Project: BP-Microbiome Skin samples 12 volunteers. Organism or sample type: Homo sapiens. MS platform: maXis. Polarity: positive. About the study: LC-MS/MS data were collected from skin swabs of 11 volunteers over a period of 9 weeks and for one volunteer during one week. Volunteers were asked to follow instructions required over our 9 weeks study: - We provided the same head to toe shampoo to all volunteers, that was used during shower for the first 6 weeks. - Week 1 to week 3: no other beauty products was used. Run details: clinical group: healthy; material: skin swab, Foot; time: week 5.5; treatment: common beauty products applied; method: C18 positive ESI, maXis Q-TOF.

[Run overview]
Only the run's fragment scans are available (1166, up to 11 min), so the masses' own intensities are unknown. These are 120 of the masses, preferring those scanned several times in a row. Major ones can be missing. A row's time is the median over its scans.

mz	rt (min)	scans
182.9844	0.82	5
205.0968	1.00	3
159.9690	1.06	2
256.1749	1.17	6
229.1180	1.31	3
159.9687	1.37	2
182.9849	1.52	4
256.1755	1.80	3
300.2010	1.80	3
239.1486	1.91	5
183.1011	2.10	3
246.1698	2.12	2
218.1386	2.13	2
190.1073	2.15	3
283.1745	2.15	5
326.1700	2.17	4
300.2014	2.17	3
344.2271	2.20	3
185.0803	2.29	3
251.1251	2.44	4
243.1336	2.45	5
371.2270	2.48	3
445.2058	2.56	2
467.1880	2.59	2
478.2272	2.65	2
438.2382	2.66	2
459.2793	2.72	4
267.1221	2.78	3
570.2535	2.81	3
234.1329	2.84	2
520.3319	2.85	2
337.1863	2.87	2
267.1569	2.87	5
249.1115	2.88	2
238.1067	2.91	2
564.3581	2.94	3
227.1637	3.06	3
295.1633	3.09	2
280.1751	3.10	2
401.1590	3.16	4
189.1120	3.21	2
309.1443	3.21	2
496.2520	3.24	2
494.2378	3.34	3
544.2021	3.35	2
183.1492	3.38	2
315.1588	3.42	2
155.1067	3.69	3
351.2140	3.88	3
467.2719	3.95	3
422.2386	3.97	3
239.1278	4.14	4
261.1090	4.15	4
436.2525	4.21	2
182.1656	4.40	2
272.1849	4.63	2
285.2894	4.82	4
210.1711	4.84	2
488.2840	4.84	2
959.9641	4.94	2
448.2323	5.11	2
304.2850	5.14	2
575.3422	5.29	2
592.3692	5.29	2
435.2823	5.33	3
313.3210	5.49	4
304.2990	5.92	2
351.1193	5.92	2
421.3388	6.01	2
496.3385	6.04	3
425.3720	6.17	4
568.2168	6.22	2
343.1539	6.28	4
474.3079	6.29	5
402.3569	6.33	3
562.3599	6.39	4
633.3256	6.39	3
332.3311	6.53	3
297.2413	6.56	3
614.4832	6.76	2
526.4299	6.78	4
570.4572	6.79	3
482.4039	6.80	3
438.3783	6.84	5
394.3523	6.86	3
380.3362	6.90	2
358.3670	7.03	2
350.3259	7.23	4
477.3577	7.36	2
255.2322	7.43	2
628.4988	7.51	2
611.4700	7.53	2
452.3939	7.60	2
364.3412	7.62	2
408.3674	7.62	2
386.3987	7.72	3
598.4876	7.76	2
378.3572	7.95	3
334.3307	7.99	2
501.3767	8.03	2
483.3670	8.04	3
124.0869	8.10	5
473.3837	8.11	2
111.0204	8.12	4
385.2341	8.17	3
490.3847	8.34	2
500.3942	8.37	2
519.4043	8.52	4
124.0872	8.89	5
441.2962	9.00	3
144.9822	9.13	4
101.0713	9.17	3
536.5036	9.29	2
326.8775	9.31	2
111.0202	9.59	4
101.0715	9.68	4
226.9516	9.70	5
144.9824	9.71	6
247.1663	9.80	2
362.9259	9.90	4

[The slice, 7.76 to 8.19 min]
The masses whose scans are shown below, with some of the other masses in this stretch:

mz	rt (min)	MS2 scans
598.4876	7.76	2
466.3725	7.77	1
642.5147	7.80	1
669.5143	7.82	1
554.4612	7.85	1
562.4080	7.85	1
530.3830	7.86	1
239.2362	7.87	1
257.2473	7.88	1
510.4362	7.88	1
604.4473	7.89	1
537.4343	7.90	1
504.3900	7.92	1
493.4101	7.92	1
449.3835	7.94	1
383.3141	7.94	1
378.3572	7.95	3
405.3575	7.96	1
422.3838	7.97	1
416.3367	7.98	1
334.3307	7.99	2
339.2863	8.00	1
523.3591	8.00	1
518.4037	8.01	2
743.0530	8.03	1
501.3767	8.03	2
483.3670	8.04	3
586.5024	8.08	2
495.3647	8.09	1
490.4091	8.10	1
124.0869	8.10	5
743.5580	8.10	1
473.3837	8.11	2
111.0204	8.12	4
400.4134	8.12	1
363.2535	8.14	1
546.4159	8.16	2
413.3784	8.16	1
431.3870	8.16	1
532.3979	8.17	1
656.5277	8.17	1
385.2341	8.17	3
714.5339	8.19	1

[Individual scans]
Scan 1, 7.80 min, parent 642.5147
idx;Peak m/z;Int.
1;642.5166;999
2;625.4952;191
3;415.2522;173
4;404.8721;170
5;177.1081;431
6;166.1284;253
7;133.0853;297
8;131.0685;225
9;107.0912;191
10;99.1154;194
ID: Ion formula probably C33H72NO10+. Much of the strong signal is not assigned to this ion.

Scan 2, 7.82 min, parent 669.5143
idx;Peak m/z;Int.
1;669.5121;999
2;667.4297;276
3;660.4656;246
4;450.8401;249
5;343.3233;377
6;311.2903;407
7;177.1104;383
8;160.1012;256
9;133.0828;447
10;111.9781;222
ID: Ion formula probably C35H73O11+. This ion alone may not settle the call. Much of the strong signal is not assigned to this ion.

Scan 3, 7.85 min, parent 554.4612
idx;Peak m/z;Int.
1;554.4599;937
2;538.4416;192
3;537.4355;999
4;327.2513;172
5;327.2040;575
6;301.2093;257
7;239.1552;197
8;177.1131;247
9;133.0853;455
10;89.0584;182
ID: Ion formula C29H64NO8+; adduct and structure open. A better scan would help confirm this.

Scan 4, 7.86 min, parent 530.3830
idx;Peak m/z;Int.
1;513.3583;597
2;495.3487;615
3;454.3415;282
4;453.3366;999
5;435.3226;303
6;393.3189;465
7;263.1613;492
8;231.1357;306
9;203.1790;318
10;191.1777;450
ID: Ion formula probably C32H52NO5+.
Assigned peaks:
- 191.1777 C14H23+
- 203.1790 C15H23+
- 231.1357 C15H19O2+
- 435.3226 C30H43O2+
- 453.3366 C30H45O3+
- 495.3487 C32H47O4+
- 513.3583 C32H49O5+

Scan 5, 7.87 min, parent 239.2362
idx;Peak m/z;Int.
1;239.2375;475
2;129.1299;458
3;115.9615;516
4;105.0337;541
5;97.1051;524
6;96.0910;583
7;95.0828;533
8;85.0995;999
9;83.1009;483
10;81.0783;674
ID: Ion formula C16H31O+; adduct and structure open. A better scan would help confirm this. Much of the strong signal is not assigned to this ion.

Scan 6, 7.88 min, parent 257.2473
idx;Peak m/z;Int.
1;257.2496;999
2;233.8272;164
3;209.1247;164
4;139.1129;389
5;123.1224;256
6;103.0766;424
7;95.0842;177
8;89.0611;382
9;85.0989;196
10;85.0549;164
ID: Tentatively Ethyl myristate, CCCCCCCCCCCCCC(=O)OCC or a related isomer (C16H32O2, [M+H]+).

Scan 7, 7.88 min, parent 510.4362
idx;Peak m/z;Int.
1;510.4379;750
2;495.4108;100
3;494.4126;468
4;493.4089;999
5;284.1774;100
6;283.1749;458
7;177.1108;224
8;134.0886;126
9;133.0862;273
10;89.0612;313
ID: Ion formula probably C27H60NO7+. This ion alone may not settle the call.
Assigned peaks:
- 283.1749 C12H27O7+
- 493.4089 C27H57O7+
- 510.4379 C27H60NO7+ (precursor)

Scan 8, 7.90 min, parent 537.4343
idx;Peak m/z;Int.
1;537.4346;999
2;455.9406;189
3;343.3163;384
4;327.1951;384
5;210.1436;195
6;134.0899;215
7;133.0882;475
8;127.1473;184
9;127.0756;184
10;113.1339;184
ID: Ion formula C29H61O8+; adduct and structure open. A better scan would help confirm this. Much of the strong signal is not assigned to this ion.

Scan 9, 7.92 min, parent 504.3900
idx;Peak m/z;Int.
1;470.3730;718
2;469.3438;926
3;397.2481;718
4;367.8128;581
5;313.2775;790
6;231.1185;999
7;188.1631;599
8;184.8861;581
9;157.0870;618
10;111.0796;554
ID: Ion formula probably C27H54NO7+. Much of the strong signal is not assigned to this ion.

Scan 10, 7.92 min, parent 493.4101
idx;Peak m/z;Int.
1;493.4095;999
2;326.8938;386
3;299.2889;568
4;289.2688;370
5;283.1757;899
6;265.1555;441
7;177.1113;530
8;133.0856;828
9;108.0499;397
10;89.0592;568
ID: Ion formula probably C27H57O7+. Much of the strong signal is not assigned to this ion.

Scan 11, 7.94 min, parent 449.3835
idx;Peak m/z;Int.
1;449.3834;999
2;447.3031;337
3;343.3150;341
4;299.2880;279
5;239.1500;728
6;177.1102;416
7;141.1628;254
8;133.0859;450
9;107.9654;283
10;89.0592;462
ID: C25H53O6+; most likely C25H52O6 as [M+H]+. No structure assigned. Much of the strong signal is not assigned to this ion.

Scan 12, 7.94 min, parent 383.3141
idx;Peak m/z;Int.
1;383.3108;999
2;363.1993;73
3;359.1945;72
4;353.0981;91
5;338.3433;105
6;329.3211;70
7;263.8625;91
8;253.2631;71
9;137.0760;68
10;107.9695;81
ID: Ion formula probably C21H44NaO4+. This ion alone may not settle the call.

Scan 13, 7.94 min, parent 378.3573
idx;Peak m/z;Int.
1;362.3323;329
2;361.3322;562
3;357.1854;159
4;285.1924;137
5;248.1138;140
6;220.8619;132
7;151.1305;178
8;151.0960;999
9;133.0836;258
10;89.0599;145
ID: C21H48NO4+; most likely C21H44O4 as [M+NH4]+. No structure assigned.
Candidates for C21H44O4 [M+NH4]+, with the chance of each:
- 2-[2-(2-pentadecoxyethoxy)ethoxy]ethanol, CCCCCCCCCCCCCCCOCCOCCOCCO: 44%
- other: 56%
Assigned peaks:
- 151.0960 C6H15O4+
- 361.3322 C21H45O4+

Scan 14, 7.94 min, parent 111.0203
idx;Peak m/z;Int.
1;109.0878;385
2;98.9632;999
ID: Ion formula probably C2H8O3P+. A better scan would help confirm this.

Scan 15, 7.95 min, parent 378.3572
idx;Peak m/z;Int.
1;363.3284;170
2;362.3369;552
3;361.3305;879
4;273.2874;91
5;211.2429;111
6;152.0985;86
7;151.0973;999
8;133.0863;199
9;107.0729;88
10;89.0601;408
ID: C21H48NO4+; most likely C21H44O4 as [M+NH4]+. No structure assigned. A better scan would help confirm this.
Candidates for C21H44O4 [M+NH4]+, with the chance of each:
- 2-[2-(2-pentadecoxyethoxy)ethoxy]ethanol, CCCCCCCCCCCCCCCOCCOCCOCCO: 30%
- other: 70%
Assigned peaks:
- 151.0973 C6H15O4+
- 361.3305 C21H45O4+

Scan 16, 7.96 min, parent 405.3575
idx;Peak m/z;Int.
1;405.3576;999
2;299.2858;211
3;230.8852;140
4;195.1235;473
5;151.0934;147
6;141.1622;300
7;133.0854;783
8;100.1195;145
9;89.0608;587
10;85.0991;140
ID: Ion formula probably C23H49O5+.

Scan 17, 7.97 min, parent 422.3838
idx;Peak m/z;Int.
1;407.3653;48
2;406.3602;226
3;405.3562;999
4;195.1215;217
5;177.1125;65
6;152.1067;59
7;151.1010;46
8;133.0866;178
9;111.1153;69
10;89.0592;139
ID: Tentatively 2-[2-[2-(2-pentadecoxyethoxy)ethoxy]ethoxy]ethanol, CCCCCCCCCCCCCCCOCCOCCOCCOCCO or a related isomer (C23H48O5, [M+NH4]+).
Assigned peaks:
- 111.1153 C8H15+
- 152.1067 C9H14NO+
- 195.1215 C8H19O5+
- 405.3562 C23H49O5+

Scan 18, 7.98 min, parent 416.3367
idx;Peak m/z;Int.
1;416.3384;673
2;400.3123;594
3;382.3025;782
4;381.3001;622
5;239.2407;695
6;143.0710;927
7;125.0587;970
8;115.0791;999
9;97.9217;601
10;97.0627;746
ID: Ion formula probably C23H46NO5+. Much of the strong signal is not assigned to this ion.

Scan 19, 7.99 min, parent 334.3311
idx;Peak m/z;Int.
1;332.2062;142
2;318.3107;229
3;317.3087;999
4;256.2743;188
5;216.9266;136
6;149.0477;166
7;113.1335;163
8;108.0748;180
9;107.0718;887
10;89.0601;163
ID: Ion formula probably C19H44NO3+. A better scan would help confirm this.

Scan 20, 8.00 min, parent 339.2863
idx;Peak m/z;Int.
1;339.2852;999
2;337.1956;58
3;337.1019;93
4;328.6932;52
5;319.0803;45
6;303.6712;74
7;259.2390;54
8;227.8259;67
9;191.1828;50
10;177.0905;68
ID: Ion formula C19H40NaO3+; adduct and structure open. This ion alone may not settle the call.

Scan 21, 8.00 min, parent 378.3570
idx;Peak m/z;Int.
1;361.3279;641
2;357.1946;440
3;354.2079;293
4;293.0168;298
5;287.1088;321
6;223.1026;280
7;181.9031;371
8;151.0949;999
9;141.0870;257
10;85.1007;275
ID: Ion formula probably C21H48NO4+. A better scan would help confirm this. Much of the strong signal is not assigned to this ion.

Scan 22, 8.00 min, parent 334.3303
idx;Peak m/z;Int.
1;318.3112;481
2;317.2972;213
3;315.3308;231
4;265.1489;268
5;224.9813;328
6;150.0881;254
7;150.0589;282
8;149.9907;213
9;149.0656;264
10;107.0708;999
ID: Ion formula probably C19H44NO3+. A better scan would help confirm this. Much of the strong signal is not assigned to this ion.

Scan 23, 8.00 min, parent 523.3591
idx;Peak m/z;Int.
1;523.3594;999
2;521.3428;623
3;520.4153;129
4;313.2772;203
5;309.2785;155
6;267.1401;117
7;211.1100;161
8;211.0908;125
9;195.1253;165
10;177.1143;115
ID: Ion formula C28H52NaO7+; adduct and structure open. This ion alone may not settle the call.

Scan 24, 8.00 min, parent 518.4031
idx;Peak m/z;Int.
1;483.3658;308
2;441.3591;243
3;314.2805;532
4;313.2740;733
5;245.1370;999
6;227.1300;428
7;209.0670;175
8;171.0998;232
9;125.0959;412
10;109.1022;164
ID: Ion formula C28H56NO7+; adduct and structure open. A better scan would help confirm this.
Assigned peaks:
- 109.1022 C8H13+
- 125.0959 C8H13O+
- 171.0998 C9H15O3+
- 209.0670 C7H13O7+
- 245.1370 C12H21O5+
- 313.2740 C19H37O3+
- 441.3591 C26H49O5+
- 483.3658 C28H51O6+

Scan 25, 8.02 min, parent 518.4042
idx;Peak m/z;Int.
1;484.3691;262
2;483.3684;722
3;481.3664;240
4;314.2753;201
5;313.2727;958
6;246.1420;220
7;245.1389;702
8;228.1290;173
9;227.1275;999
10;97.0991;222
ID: Ion formula probably C28H56NO7+.
Assigned peaks:
- 227.1275 C12H19O4+
- 245.1389 C12H21O5+
- 313.2727 C19H37O3+
- 483.3684 C28H51O6+

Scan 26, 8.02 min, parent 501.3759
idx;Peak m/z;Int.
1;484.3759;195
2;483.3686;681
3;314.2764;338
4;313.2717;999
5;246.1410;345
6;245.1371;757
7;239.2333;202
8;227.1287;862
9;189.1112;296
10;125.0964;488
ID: Ion formula probably C28H53O7+. This ion alone may not settle the call.
Assigned peaks:
- 125.0964 C8H13O+
- 189.1112 C9H17O4+
- 227.1287 C12H19O4+
- 245.1371 C12H21O5+
- 313.2717 C19H37O3+
- 483.3686 C28H51O6+

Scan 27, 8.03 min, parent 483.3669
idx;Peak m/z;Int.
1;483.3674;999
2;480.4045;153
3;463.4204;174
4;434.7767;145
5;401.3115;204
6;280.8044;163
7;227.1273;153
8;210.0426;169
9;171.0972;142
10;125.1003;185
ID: Ion formula C28H51O6+; adduct and structure open. Possibly formed in the source. Much of the strong signal is not assigned to this ion.

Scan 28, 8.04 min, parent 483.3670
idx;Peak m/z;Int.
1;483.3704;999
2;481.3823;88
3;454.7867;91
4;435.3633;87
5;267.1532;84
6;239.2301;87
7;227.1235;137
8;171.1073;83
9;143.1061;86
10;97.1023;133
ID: Ion formula probably C28H51O6+. Possibly formed in the source.

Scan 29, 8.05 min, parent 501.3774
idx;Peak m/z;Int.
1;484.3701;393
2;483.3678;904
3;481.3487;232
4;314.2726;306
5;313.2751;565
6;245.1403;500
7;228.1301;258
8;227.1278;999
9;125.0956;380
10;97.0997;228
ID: Ion formula probably C28H53O7+.
Assigned peaks:
- 97.0997 C7H13+
- 125.0956 C8H13O+
- 227.1278 C12H19O4+
- 245.1403 C12H21O5+
- 313.2751 C19H37O3+
- 483.3678 C28H51O6+

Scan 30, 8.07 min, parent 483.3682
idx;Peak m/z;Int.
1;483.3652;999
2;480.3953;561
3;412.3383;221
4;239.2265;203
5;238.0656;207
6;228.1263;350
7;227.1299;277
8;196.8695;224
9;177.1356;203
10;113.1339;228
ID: Ion formula probably C28H51O6+. Possibly formed in the source. Much of the strong signal is not assigned to this ion.

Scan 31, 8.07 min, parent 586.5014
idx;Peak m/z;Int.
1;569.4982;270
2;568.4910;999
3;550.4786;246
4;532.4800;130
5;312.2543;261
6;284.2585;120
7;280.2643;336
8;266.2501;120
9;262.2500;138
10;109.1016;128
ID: Ion formula probably C34H68NO6+.
Assigned peaks:
- 109.1016 C8H13+
- 280.2643 C18H34NO+
- 284.2585 C17H34NO2+
- 312.2543 C18H34NO3+
- 550.4786 C34H64NO4+
- 568.4910 C34H66NO5+

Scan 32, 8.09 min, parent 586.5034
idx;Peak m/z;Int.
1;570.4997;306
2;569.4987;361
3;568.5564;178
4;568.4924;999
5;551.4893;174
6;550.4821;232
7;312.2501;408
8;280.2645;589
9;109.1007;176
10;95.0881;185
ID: Ion formula probably C34H68NO6+.
Assigned peaks:
- 109.1007 C8H13+
- 280.2645 C18H34NO+
- 312.2501 C18H34NO3+
- 550.4821 C34H64NO4+
- 568.4924 C34H66NO5+

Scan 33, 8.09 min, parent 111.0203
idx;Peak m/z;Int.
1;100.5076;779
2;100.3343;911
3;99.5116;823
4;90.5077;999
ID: Ion formula probably C2H8O3P+. A better scan would help confirm this. Much of the strong signal is not assigned to this ion.

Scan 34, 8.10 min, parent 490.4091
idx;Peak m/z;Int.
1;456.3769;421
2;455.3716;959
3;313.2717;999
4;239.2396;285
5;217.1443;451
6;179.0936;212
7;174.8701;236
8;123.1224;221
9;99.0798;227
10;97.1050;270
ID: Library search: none. Candidate ion formulas, none certain: C27H56NO6+, score 0.35. Losses from the precursor: H2O + NH3 to 455.3716.

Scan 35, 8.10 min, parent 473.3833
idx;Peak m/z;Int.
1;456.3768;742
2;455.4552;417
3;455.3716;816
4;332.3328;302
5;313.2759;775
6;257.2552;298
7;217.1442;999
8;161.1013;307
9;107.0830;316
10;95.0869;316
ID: Ion formula probably C27H53O6+.

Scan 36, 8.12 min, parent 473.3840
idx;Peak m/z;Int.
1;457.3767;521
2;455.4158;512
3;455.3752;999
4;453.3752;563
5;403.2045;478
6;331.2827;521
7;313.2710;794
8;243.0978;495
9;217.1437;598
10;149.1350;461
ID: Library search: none. Candidate ion formulas, none certain: C27H53O6+, score 0.58; C28H49N4O2+, score 0.14. Top candidate: [M+H]+ of C27H52O6. If C27H53O6+: peaks explained: 455.3752 C27H51O5+, 331.2827 C19H39O4+, 313.2710 C19H37O3+, 217.1437 C11H21O4+. Losses from the precursor: H2O to 455.3752.

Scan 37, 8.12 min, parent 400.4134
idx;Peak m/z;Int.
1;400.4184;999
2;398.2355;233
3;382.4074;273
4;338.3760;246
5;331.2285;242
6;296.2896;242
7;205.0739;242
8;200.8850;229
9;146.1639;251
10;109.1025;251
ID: Ion formula probably C25H54NO2+. A better scan would help confirm this. Much of the strong signal is not assigned to this ion.

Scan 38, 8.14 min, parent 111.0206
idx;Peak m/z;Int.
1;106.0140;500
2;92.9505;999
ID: Ion formula probably C2H8O3P+. A better scan would help confirm this.

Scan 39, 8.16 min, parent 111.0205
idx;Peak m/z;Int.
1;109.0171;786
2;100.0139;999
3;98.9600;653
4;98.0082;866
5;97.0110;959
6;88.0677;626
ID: Ion formula probably C2H8O3P+. A better scan would help confirm this. Much of the strong signal is not assigned to this ion.

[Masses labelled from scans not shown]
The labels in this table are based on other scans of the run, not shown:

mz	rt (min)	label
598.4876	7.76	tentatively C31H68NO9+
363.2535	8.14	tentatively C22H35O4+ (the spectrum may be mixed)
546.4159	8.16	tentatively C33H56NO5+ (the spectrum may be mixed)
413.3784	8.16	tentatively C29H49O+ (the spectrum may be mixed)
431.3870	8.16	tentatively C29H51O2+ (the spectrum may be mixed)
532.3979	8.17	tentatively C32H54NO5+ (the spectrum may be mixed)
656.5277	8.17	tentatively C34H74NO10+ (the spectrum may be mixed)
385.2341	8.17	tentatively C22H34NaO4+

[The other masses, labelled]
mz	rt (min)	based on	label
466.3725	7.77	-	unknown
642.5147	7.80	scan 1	tentatively C33H72NO10+ (the spectrum may be mixed)
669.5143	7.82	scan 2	tentatively C35H73O11+ (the spectrum may be mixed)
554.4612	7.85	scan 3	probably C29H64NO8+
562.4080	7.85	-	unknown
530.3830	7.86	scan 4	tentatively C32H52NO5+
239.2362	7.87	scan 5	probably C16H31O+ (the spectrum may be mixed)
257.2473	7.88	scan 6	tentatively Ethyl myristate or an isomer, C16H32O2 [M+H]+
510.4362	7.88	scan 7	tentatively C27H60NO7+
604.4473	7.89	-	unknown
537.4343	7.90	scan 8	probably C29H61O8+ (the spectrum may be mixed)
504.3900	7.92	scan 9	tentatively C27H54NO7+ (the spectrum may be mixed)
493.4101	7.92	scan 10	tentatively C27H57O7+ (the spectrum may be mixed)
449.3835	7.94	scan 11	probably C25H52O6 [M+H]+ (the spectrum may be mixed)
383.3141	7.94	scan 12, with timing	probably [M+Na]+ of the molecule that gives 378.3572 (C21H44O4)
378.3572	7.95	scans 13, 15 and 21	probably C21H44O4 [M+NH4]+
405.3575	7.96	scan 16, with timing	probably [M+H]+ of the molecule that gives 422.3838 (C23H48O5), usually a lab contaminant
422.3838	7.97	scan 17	tentatively 2-[2-[2-(2-pentadecoxyethoxy)ethoxy]ethoxy]ethanol or an isomer, C23H48O5 [M+NH4]+, usually a lab contaminant
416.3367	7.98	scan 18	tentatively C23H46NO5+ (the spectrum may be mixed)
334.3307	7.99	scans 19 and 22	tentatively C19H44NO3+
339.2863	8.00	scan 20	probably C19H40NaO3+
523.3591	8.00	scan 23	probably C28H52NaO7+
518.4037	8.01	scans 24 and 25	probably C28H56NO7+
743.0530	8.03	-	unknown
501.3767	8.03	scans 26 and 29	tentatively C28H53O7+
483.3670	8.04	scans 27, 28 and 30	probably C28H51O6+ (the spectrum may be mixed)
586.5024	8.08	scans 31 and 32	tentatively C34H68NO6+
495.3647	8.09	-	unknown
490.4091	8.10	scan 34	unknown
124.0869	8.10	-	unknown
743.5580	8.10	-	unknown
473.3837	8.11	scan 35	tentatively C27H53O6+
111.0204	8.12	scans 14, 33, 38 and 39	tentatively C2H8O3P+
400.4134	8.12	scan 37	tentatively C25H54NO2+ (the spectrum may be mixed)
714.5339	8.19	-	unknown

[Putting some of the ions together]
- At 7.95 min, 2 masses probably come from one molecule, C21H44O4: 378.3572 [M+NH4]+ and 383.3141 [M+Na]+.
- At 7.97 min, 2 masses probably come from one molecule, tentatively 2-[2-[2-(2-pentadecoxyethoxy)ethoxy]ethoxy]ethanol or an isomer (C23H48O5), usually a lab contaminant: 422.3838 [M+NH4]+ and 405.3575 [M+H]+.